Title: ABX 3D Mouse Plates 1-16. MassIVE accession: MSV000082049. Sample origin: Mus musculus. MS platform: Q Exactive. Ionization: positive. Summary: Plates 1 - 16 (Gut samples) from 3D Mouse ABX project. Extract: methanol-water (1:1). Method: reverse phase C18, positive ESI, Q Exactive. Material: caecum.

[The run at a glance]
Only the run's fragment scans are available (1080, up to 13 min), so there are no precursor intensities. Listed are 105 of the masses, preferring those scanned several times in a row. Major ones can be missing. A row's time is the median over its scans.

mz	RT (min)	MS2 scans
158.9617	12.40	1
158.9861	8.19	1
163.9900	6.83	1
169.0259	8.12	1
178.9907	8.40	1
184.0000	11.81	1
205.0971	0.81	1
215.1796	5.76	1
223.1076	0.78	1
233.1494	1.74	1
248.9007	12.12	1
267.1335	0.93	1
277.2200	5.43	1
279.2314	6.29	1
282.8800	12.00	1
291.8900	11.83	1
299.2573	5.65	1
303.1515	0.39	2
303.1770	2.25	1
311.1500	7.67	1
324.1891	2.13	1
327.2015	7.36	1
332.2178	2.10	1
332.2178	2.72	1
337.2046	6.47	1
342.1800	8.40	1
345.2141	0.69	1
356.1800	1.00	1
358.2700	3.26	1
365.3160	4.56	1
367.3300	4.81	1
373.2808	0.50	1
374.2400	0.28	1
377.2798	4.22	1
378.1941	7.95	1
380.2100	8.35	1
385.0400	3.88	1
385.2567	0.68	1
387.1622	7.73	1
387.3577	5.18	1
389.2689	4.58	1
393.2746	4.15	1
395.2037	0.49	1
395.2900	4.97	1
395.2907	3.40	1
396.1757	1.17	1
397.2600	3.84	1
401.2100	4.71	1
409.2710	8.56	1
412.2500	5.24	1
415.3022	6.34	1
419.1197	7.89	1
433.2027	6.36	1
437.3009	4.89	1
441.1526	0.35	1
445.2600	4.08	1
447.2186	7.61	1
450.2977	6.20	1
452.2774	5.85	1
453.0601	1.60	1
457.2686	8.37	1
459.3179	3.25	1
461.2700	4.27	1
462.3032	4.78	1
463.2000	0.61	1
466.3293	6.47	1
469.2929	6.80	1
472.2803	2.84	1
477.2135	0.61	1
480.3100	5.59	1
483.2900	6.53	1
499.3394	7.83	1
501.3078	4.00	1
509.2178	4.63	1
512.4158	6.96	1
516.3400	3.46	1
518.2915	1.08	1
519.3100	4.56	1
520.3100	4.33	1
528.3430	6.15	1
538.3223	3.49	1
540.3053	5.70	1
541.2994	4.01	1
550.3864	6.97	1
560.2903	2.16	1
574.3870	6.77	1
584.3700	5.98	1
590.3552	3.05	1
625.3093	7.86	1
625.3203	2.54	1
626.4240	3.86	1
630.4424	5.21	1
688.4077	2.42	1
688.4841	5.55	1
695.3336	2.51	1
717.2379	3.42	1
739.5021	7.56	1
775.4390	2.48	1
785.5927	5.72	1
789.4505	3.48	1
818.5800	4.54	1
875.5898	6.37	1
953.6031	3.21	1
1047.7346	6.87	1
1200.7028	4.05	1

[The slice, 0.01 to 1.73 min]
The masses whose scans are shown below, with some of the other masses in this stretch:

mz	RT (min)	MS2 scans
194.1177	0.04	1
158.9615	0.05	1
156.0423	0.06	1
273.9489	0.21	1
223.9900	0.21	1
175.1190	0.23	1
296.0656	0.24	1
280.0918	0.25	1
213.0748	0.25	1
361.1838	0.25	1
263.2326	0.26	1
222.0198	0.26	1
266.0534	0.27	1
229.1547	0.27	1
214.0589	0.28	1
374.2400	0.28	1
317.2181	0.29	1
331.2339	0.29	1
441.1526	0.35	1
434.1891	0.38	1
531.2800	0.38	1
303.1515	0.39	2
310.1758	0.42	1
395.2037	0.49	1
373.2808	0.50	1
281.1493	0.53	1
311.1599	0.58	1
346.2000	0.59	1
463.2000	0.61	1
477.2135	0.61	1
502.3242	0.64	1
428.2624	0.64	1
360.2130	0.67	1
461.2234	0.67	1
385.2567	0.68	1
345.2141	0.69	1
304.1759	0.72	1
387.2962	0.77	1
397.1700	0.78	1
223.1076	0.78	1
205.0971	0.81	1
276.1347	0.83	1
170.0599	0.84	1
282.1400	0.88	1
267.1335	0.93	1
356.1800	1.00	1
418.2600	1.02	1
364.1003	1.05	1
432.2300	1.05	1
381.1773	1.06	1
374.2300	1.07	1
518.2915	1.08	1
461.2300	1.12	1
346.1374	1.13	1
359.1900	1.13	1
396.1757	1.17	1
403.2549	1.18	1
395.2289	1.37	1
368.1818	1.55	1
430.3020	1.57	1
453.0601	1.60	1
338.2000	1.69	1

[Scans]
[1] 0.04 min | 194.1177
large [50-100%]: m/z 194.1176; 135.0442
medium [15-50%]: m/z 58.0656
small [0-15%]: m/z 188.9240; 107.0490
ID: Tentatively (4-carboxyphenyl)methyl-trimethylazanium, C[N+](C)(C)Cc1ccc(C(=O)O)cc1 (C11H16NO2, [M]+).
Ranked candidates for C11H16NO2 [M]+:
  (4-carboxyphenyl)methyl-trimethylazanium, C[N+](C)(C)Cc1ccc(C(=O)O)cc1: 58%
  (3-carboxyphenyl)methyl-trimethylazanium, C[N+](C)(C)Cc1cccc(C(=O)O)c1: 6%
  something else: 36%
Fragment ions:
  194.1176 precursor
  135.0442 C8H7O2+ (loss of C3H9N)
  107.0490 C7H7O+ (loss of C4H9NO)
  58.0656 C3H8N+

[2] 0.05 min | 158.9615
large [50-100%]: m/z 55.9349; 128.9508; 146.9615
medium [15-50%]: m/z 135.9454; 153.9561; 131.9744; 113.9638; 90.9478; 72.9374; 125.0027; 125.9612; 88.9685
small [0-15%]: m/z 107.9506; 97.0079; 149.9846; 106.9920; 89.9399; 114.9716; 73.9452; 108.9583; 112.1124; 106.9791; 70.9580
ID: Likely salt cluster ion.

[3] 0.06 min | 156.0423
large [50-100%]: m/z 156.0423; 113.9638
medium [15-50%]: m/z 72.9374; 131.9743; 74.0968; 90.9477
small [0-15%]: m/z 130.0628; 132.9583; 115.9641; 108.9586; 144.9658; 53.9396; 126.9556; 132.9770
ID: Likely inorganic or metal-containing ion. A better scan would help confirm this.

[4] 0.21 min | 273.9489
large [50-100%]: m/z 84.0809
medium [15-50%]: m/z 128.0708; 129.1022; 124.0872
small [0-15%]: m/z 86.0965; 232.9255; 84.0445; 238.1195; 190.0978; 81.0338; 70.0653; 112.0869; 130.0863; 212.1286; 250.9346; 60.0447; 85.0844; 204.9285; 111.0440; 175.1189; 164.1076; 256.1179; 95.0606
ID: Likely inorganic or metal-containing ion. A better scan would help confirm this.

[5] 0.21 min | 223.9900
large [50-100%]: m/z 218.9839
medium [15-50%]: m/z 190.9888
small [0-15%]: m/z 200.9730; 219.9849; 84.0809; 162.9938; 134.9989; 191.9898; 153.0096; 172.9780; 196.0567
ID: Likely metal adduct ion.

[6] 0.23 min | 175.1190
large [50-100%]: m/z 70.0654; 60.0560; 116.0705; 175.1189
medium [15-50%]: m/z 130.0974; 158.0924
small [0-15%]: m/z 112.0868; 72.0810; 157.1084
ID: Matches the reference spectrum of Arginine. Formula C6H14N4O2, ion [M+H]+, structure N=C(N)NCCCC(N)C(=O)O.
Fragment ions:
  175.1189 precursor
  158.0924 C6H12N3O2+ (loss of NH3)
  157.1084 C6H13N4O+ (loss of H2O)
  130.0974 C5H12N3O+ (loss of CH3NO)
  116.0705 C5H10NO2+ (piece *CCCC(N)C(=O)O)
  112.0868 C5H10N3+ (loss of CH5NO2)
  72.0810 C4H10N+
  70.0654 C4H8N+

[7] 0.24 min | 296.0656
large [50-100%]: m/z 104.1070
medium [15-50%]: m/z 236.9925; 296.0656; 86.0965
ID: Likely Glycero-3-phosphocholine, C[N+](C)(C)CCOP(=O)([O-])OCC(O)CO (C8H20NO6P, [M+K]+). Class: Glycerophospholipids.
Ranked candidates for C8H20NO6P [M+K]+:
  Glycero-3-phosphocholine, C[N+](C)(C)CCOP(=O)([O-])OCC(O)CO: 87%
  something else: 13%
Fragment ions:
  296.0656 precursor
  236.9925 C5H11KO6P+ (piece *CCOP(=O)([O-])OCC(O)CO)
  104.1070 C5H14NO+ choline
  86.0965 C5H12N+

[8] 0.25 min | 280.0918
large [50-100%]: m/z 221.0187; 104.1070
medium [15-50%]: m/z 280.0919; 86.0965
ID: Elutes with scan 7, and together they fit one molecule, C8H20NO6P, as [M+K]+ there and [M+Na]+ here. [M+Na]+ of C8H20NO6P: Glycero-3-phosphocholine, C[N+](C)(C)CCOP(=O)([O-])OCC(O)CO. Class: Glycerophospholipids.
Ranked candidates for C8H20NO6P [M+Na]+:
  Glycero-3-phosphocholine, C[N+](C)(C)CCOP(=O)([O-])OCC(O)CO: 98%
  something else: 2%
Fragment ions:
  280.0919 precursor
  221.0187 C5H11NaO6P+ (piece *CCOP(=O)([O-])OCC(O)CO)
  104.1070 C5H14NO+ choline
  86.0965 C5H12N+

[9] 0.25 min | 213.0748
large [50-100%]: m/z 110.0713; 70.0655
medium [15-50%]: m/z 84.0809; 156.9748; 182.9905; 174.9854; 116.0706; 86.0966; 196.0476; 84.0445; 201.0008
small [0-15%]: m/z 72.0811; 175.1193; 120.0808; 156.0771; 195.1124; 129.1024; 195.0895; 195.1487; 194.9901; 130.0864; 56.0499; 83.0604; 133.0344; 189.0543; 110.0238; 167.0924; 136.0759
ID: Appears at about the same time as scan 6, and the two masses fit one molecule, C6H14N4O2, as [M+H]+ there and [M+K]+ here. So this ion is probably C6H14KN4O2+.
Ranked candidates for C6H14N4O2 [M+K]+:
  Arginine, NC(N)=NCCCC(N)C(=O)O: 43%
  something else: 57%
Fragment ions:
  196.0476 C6H11KN3O2+ (loss of NH3)
  156.0771 C6H10N3O2+
  129.1024 C6H13N2O+ (loss of HKN2O)
  116.0706 C5H10NO2+ (loss of CH4KN3)
  110.0713 C5H8N3+
  86.0966 C5H12N+
  84.0809 C5H10N+
  84.0445 C4H6NO+
  72.0811 C4H10N+
  70.0655 C4H8N+

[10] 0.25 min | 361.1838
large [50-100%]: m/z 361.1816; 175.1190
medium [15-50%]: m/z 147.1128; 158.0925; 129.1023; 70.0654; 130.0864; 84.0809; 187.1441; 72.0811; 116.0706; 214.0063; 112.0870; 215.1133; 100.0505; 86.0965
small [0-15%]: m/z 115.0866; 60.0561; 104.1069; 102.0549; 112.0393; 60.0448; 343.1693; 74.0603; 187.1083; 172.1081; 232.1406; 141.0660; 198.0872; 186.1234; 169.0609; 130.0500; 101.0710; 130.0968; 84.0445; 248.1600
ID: Likely formula C13H24N6O6 ([M+H]+, ion C13H25N6O6+). A better scan would help confirm this.
Fragment ions:
  361.1816 precursor
  248.1600 C10H22N3O4+
  232.1406 C8H18N5O3+
  215.1133 C8H15N4O3+
  198.0872 C8H12N3O3+
  187.1441 C9H19N2O2+
  187.1083 C8H15N2O3+
  186.1234 C8H16N3O2+
  175.1190 C6H15N4O2+
  172.1081 C7H14N3O2+
  169.0609 C7H9N2O3+
  158.0925 C6H12N3O2+
  147.1128 C6H15N2O2+
  141.0660 C6H9N2O2+
  130.0968 C5H12N3O+
  130.0864 C6H12NO2+
  130.0500 C5H8NO3+
  129.1023 C6H13N2O+
  116.0706 C5H10NO2+
  115.0866 C5H11N2O+
  112.0870 C5H10N3+
  112.0393 C5H6NO2+
  104.1069 C5H14NO+
  102.0549 C4H8NO2+
  101.0710 C4H9N2O+
  100.0505 C3H6N3O+
  86.0965 C5H12N+
  84.0809 C5H10N+
  84.0445 C4H6NO+
  74.0603 C3H8NO+
  72.0811 C4H10N+
  70.0654 C4H8N+
  60.0448 C2H6NO+

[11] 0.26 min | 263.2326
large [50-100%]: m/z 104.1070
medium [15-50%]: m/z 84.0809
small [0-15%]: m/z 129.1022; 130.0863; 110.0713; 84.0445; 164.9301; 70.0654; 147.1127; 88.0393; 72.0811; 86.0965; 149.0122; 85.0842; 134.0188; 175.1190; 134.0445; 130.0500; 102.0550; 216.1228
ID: Formula candidates: C13H31N2O3+, score 0.21. Low-mass fragments fit 147.1127 C6H15N2O2+, 104.1070 C5H14NO+, 86.0965 C5H12N+, 72.0811 C4H10N+. Possible markers: 104.1070 (choline).

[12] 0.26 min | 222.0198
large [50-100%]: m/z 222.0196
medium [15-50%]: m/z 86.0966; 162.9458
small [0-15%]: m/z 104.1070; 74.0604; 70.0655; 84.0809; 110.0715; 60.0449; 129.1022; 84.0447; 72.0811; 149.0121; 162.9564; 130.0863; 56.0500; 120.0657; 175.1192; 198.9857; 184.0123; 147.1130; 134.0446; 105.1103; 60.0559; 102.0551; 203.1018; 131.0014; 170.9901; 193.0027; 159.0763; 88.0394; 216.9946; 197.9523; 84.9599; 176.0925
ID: Tentatively choline sulfate, C[N+](C)(C)CCOS(=O)(=O)[O-] (C5H13NO4S, [M+K]+). A better scan would help confirm this.
Ranked candidates for C5H13NO4S [M+K]+:
  choline sulfate, C[N+](C)(C)CCOS(=O)(=O)[O-]: 70%
  something else: 30%
Fragment ions:
  222.0196 precursor
  162.9458 C2H4KO4S+ (loss of C3H9N)
  134.0446 C4H8NO4+
  120.0657 C4H10NO3+
  102.0551 C4H8NO2+
  88.0394 C3H6NO2+
  86.0966 C5H12N+
  84.0809 C5H10N+
  84.0447 C4H6NO+
  74.0604 C3H8NO+
  72.0811 C4H10N+
  70.0655 C4H8N+
  60.0449 C2H6NO+
  56.0500 C3H6N+

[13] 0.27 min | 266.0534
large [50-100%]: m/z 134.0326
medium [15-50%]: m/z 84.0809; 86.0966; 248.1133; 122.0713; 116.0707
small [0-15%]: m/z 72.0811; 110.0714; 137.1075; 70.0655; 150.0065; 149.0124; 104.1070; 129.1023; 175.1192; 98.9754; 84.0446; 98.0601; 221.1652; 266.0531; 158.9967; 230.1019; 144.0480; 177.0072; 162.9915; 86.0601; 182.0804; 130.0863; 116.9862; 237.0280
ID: Likely formula C9H13N3O4 ([M+K]+, ion C9H13KN3O4+). A better scan would help confirm this.
Ranked candidates for C9H13N3O4 [M+K]+:
  Deoxycytidine, N=c1ccn(C2CC(O)C(CO)O2)c(O)n1: 23%
  something else: 77%
Fragment ions:
  266.0531 precursor
  177.0072 C6H6KN2O2+ (loss of C3H7NO2)
  150.0065 C4H5KN3O+
  137.1075 C8H13N2+
  129.1023 C6H13N2O+
  122.0713 C6H8N3+
  116.0707 C5H10NO2+
  110.0714 C5H8N3+
  98.0601 C5H8NO+
  86.0966 C5H12N+
  84.0809 C5H10N+
  84.0446 C4H6NO+
  72.0811 C4H10N+
  70.0655 C4H8N+

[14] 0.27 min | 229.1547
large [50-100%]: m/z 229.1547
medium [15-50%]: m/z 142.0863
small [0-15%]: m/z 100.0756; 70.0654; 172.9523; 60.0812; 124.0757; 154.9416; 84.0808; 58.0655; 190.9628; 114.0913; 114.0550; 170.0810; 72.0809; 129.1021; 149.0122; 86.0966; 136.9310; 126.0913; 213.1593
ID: Tentatively Tmap, CC(C(=O)N1CCCC1C(=O)[O-])[N+](C)(C)C (C11H21N2O3, [M]+). Class: Carboxylic acids and derivatives.
Ranked candidates for C11H20N2O3 [M]+:
  Tmap, CC(C(=O)N1CCCC1C(=O)[O-])[N+](C)(C)C: 67%
  something else: 33%
Fragment ions:
  229.1547 precursor
  170.0810 C8H12NO3+ (loss of C3H9N)
  142.0863 C7H12NO2+ (loss of C4H9NO)
  129.1021 C6H13N2O+
  124.0757 C7H10NO+
  114.0913 C6H12NO+
  114.0550 C5H8NO2+
  100.0756 C5H10NO+
  86.0966 C5H12N+
  84.0808 C5H10N+
  72.0809 C4H10N+
  70.0654 C4H8N+
  60.0812 C3H10N+
  58.0655 C3H8N+

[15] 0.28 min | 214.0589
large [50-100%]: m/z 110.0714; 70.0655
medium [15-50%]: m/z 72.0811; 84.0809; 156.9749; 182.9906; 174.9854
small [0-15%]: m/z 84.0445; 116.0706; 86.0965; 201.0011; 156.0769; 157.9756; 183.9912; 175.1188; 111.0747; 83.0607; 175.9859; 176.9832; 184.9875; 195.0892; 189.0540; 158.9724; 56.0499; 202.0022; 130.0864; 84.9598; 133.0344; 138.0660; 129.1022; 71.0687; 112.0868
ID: Tentatively Citrulline, NC(=O)NCCCC(N)C(=O)O (C6H13N3O3, [M+K]+).
Ranked candidates for C6H13N3O3 [M+K]+:
  Citrulline, NC(=O)NCCCC(N)C(=O)O: 65%
  something else: 35%
Fragment ions:
  156.0769 C6H10N3O2+
  116.0706 C5H10NO2+ (loss of CH3KN2O)
  110.0714 C5H8N3+
  86.0965 C5H12N+
  84.0809 C5H10N+
  84.0445 C4H6NO+
  83.0607 C4H7N2+
  72.0811 C4H10N+
  70.0655 C4H8N+
  56.0499 C3H6N+

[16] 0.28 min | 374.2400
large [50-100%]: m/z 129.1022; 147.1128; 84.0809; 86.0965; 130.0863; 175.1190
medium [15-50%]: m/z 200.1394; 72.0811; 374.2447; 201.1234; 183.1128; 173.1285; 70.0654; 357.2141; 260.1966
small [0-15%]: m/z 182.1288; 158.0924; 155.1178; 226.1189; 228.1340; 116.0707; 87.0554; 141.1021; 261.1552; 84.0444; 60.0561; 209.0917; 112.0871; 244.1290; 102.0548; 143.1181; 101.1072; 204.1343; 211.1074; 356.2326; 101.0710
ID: Tentatively asparagylleucyllysine, CC(C)CC(NC(=O)C(N)CC(N)=O)C(=O)NC(CCCCN)C(=O)O or a related isomer (C16H31N5O5, [M+H]+). Class: Polypeptides.
Ranked candidates for C16H31N5O5 [M+H]+:
  asparagylleucyllysine, CC(C)CC(NC(=O)C(N)CC(N)=O)C(=O)NC(CCCCN)C(=O)O: 21%
  asparagylisoleucyllysine, CCC(C)C(NC(=O)C(N)CC(N)=O)C(=O)NC(CCCCN)C(=O)O: 7%
  something else: 72%
Fragment ions:
  374.2447 precursor
  357.2141 C16H29N4O5+ (loss of NH3)
  261.1552 C10H21N4O4+
  260.1966 C12H26N3O3+
  244.1290 C10H18N3O4+
  228.1340 C10H18N3O3+
  226.1189 C10H16N3O3+
  211.1074 C10H15N2O3+
  204.1343 C8H18N3O3+
  201.1234 C9H17N2O3+
  200.1394 C9H18N3O2+
  183.1128 C9H15N2O2+
  182.1288 C9H16N3O+
  175.1190 C6H15N4O2+
  173.1285 C8H17N2O2+
  158.0924 C6H12N3O2+
  155.1178 C8H15N2O+
  147.1128 C6H15N2O2+
  143.1181 C7H15N2O+
  141.1021 C7H13N2O+
  130.0863 C6H12NO2+
  129.1022 C6H13N2O+
  116.0707 C5H10NO2+
  112.0871 C5H10N3+
  102.0548 C4H8NO2+
  101.1072 C5H13N2+
  101.0710 C4H9N2O+
  87.0554 C3H7N2O+
  86.0965 C5H12N+
  84.0809 C5H10N+
  84.0444 C4H6NO+
  72.0811 C4H10N+
  70.0654 C4H8N+

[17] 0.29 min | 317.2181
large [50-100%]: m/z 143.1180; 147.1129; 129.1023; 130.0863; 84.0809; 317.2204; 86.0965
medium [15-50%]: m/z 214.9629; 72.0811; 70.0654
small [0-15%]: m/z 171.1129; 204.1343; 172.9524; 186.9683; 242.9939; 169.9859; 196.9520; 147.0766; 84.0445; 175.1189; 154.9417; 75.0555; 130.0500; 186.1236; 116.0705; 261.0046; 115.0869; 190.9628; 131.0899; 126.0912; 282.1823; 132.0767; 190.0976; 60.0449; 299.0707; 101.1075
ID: Likely formula C14H28N4O4 ([M+H]+, ion C14H29N4O4+). Class: Polypeptides.
Ranked candidates for C14H28N4O4 [M+H]+:
  leucylglycyllysine, CC(C)CC(N)C(=O)NCC(=O)NC(CCCCN)C(=O)O: 9%
  isoleucylglycyllysine, CCC(C)C(N)C(=O)NCC(=O)NC(CCCCN)C(=O)O: 7%
  glycylisoleucyllysine, CCC(C)C(NC(=O)CN)C(=O)NC(CCCCN)C(=O)O: 4%
  something else: 80%
Fragment ions:
  317.2204 precursor
  282.1823 C14H24N3O3+ (loss of H2O + NH3)
  204.1343 C8H18N3O3+
  186.1236 C8H16N3O2+
  175.1189 C6H15N4O2+
  171.1129 C8H15N2O2+
  147.1129 C6H15N2O2+
  147.0766 C5H11N2O3+
  143.1180 C7H15N2O+
  130.0863 C6H12NO2+
  130.0500 C5H8NO3+
  129.1023 C6H13N2O+
  126.0912 C7H12NO+
  116.0705 C5H10NO2+
  115.0869 C5H11N2O+
  86.0965 C5H12N+
  84.0809 C5H10N+
  84.0445 C4H6NO+
  75.0555 C2H7N2O+
  72.0811 C4H10N+
  70.0654 C4H8N+

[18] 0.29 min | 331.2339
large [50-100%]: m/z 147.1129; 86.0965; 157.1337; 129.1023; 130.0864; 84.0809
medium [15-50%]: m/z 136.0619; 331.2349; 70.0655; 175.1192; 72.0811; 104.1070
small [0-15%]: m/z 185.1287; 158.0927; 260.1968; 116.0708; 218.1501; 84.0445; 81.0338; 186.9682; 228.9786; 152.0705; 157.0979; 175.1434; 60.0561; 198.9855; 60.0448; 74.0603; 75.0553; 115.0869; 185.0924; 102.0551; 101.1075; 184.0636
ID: Tentatively alanylisoleucyllysine, CCC(C)C(NC(=O)C(C)N)C(=O)NC(CCCCN)C(=O)O or a related isomer (C15H30N4O4, [M+H]+). Class: Polypeptides.
Ranked candidates for C15H30N4O4 [M+H]+:
  alanylisoleucyllysine, CCC(C)C(NC(=O)C(C)N)C(=O)NC(CCCCN)C(=O)O: 8%
  alanylleucyllysine, CC(C)CC(NC(=O)C(C)N)C(=O)NC(CCCCN)C(=O)O: 6%
  something else: 86%
Fragment ions:
  331.2349 precursor
  260.1968 C12H26N3O3+ (loss of C3H5NO)
  218.1501 C9H20N3O3+
  185.1287 C9H17N2O2+
  175.1434 C8H19N2O2+
  175.1192 C6H15N4O2+
  158.0927 C6H12N3O2+
  157.1337 C8H17N2O+
  157.0979 C7H13N2O2+
  152.0705 C8H10NO2+
  147.1129 C6H15N2O2+
  130.0864 C6H12NO2+
  129.1023 C6H13N2O+
  116.0708 C5H10NO2+
  104.1070 C5H14NO+
  86.0965 C5H12N+
  84.0809 C5H10N+
  84.0445 C4H6NO+
  81.0338 C5H5O+
  72.0811 C4H10N+
  70.0655 C4H8N+

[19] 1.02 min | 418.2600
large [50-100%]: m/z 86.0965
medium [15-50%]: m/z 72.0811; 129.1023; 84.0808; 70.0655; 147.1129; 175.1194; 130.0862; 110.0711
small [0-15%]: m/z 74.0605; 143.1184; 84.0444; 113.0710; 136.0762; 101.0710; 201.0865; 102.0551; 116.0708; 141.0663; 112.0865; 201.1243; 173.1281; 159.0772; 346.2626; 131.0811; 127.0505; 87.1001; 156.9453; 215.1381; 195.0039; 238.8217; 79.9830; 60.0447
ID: Low-mass fragments fit 147.1129 C6H15N2O2+, 143.1184 C7H15N2O+, 141.0663 C6H9N2O2+, 136.0762 C8H10NO+, 130.0862 C6H12NO2+, 129.1023 C6H13N2O+, 116.0708 C5H10NO2+, 113.0710 C5H9N2O+, 112.0865 C5H10N3+, 110.0711 C5H8N3+, 102.0551 C4H8NO2+, 101.0710 C4H9N2O+, 86.0965 C5H12N+, 84.0808 C5H10N+, 84.0444 C4H6NO+, 74.0605 C3H8NO+, 72.0811 C4H10N+, 70.0655 C4H8N+. Possible markers: 110.0711 (histidine immonium), 86.0965 (leucine or isoleucine immonium), 84.0808 (lysine or pipecolate immonium).

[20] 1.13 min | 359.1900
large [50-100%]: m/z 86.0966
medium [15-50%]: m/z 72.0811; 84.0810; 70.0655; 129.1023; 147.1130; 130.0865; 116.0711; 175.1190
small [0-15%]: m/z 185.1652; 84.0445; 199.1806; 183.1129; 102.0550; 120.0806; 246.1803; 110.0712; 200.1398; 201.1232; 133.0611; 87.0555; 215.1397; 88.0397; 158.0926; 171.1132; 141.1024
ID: Low-mass fragments fit 147.1130 C6H15N2O2+, 130.0865 C6H12NO2+, 129.1023 C6H13N2O+, 120.0806 C8H10N+, 116.0711 C5H10NO2+, 102.0550 C4H8NO2+, 86.0966 C5H12N+, 84.0810 C5H10N+, 84.0445 C4H6NO+, 72.0811 C4H10N+, 70.0655 C4H8N+. Possible markers: 86.0966 (leucine or isoleucine immonium), 84.0810 (lysine or pipecolate immonium), 70.0655 (proline immonium).

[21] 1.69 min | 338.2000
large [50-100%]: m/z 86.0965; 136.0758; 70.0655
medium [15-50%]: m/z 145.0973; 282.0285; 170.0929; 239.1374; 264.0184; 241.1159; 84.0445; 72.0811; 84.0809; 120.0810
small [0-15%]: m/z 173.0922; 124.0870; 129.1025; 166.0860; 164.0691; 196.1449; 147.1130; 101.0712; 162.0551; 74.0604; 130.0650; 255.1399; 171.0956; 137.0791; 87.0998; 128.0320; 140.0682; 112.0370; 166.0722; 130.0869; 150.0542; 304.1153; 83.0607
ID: Low-mass fragments fit 136.0758 C8H10NO+, 130.0869 C6H12NO2+, 130.0650 C9H8N+, 129.1025 C6H13N2O+, 124.0870 C6H10N3+, 120.0810 C8H10N+, 101.0712 C4H9N2O+, 86.0965 C5H12N+, 84.0809 C5H10N+, 84.0445 C4H6NO+, 83.0607 C4H7N2+, 74.0604 C3H8NO+, 72.0811 C4H10N+, 70.0655 C4H8N+. Possible markers: 136.0758 (tyrosine immonium), 120.0810 (phenylalanine immonium), 86.0965 (leucine or isoleucine immonium).

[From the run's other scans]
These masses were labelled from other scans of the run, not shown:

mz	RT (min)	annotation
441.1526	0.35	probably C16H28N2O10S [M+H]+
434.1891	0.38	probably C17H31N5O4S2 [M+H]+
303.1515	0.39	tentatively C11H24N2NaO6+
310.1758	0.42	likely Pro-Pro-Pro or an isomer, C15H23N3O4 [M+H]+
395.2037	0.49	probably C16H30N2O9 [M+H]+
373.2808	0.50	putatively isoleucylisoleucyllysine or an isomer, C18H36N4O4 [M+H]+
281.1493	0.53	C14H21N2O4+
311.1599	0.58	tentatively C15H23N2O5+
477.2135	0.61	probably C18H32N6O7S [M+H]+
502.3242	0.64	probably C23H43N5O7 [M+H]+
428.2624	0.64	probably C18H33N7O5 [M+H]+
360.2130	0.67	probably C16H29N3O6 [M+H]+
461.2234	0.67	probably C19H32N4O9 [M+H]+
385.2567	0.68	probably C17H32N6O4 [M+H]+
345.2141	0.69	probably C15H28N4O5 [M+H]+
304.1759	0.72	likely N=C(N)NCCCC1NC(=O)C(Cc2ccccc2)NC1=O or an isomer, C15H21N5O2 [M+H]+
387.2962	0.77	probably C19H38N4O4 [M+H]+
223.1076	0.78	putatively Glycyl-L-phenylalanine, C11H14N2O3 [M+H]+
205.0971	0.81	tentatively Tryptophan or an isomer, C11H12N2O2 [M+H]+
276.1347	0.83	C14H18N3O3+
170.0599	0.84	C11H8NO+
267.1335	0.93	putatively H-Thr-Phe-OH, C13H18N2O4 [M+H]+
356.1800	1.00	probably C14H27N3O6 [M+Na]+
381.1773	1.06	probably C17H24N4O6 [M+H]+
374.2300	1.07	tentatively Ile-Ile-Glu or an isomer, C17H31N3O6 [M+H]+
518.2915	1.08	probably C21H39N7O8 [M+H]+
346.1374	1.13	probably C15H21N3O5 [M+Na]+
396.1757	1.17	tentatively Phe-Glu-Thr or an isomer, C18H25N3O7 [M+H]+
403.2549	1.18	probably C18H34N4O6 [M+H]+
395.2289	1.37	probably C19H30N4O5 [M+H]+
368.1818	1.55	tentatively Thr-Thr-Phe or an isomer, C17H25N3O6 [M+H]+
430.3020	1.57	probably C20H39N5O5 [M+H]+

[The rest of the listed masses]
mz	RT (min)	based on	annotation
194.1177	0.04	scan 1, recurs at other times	tentatively (4-carboxyphenyl)methyl-trimethylazanium, C11H16NO2 [M]+, usually a lab contaminant (perhaps background, or a peak's tail)
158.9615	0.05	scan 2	probably a salt cluster ion
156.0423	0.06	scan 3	probably an inorganic or metal-containing ion
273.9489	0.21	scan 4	probably an inorganic or metal-containing ion
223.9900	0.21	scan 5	probably a metal adduct ion
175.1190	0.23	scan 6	putatively Arginine, C6H14N4O2 [M+H]+
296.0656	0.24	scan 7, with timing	probably [M+K]+ of the molecule that gives 280.0918 (Glycero-3-phosphocholine)
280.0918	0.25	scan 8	Glycero-3-phosphocholine, C8H20NO6P [M+Na]+
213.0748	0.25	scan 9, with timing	probably [M+K]+ of the molecule that gives 175.1190 (putatively Arginine)
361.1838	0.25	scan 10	probably C13H24N6O6 [M+H]+
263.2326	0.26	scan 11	unknown
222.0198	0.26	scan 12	tentatively choline sulfate, C5H13NO4S [M+K]+
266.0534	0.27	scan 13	probably C9H13N3O4 [M+K]+
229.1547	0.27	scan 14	tentatively Tmap, C11H21N2O3 [M]+
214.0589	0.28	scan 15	tentatively Citrulline, C6H13N3O3 [M+K]+
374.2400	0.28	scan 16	tentatively asparagylleucyllysine or an isomer, C16H31N5O5 [M+H]+
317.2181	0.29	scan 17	probably C14H28N4O4 [M+H]+
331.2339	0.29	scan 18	tentatively alanylisoleucyllysine or an isomer, C15H30N4O4 [M+H]+
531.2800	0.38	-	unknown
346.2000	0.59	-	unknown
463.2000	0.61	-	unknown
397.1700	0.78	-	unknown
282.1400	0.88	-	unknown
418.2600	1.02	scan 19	unknown
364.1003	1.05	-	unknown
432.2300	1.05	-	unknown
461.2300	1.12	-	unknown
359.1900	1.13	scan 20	unknown
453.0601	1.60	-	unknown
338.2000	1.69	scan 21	unknown

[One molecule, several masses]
- At 0.23 min, 2 masses probably come from one molecule, putatively Arginine (C6H14N4O2): 175.1190 [M+H]+ and 213.0748 [M+K]+.
- At 0.25 min, 2 masses probably come from one molecule, Glycero-3-phosphocholine (C8H20NO6P): 280.0918 [M+Na]+ and 296.0656 [M+K]+.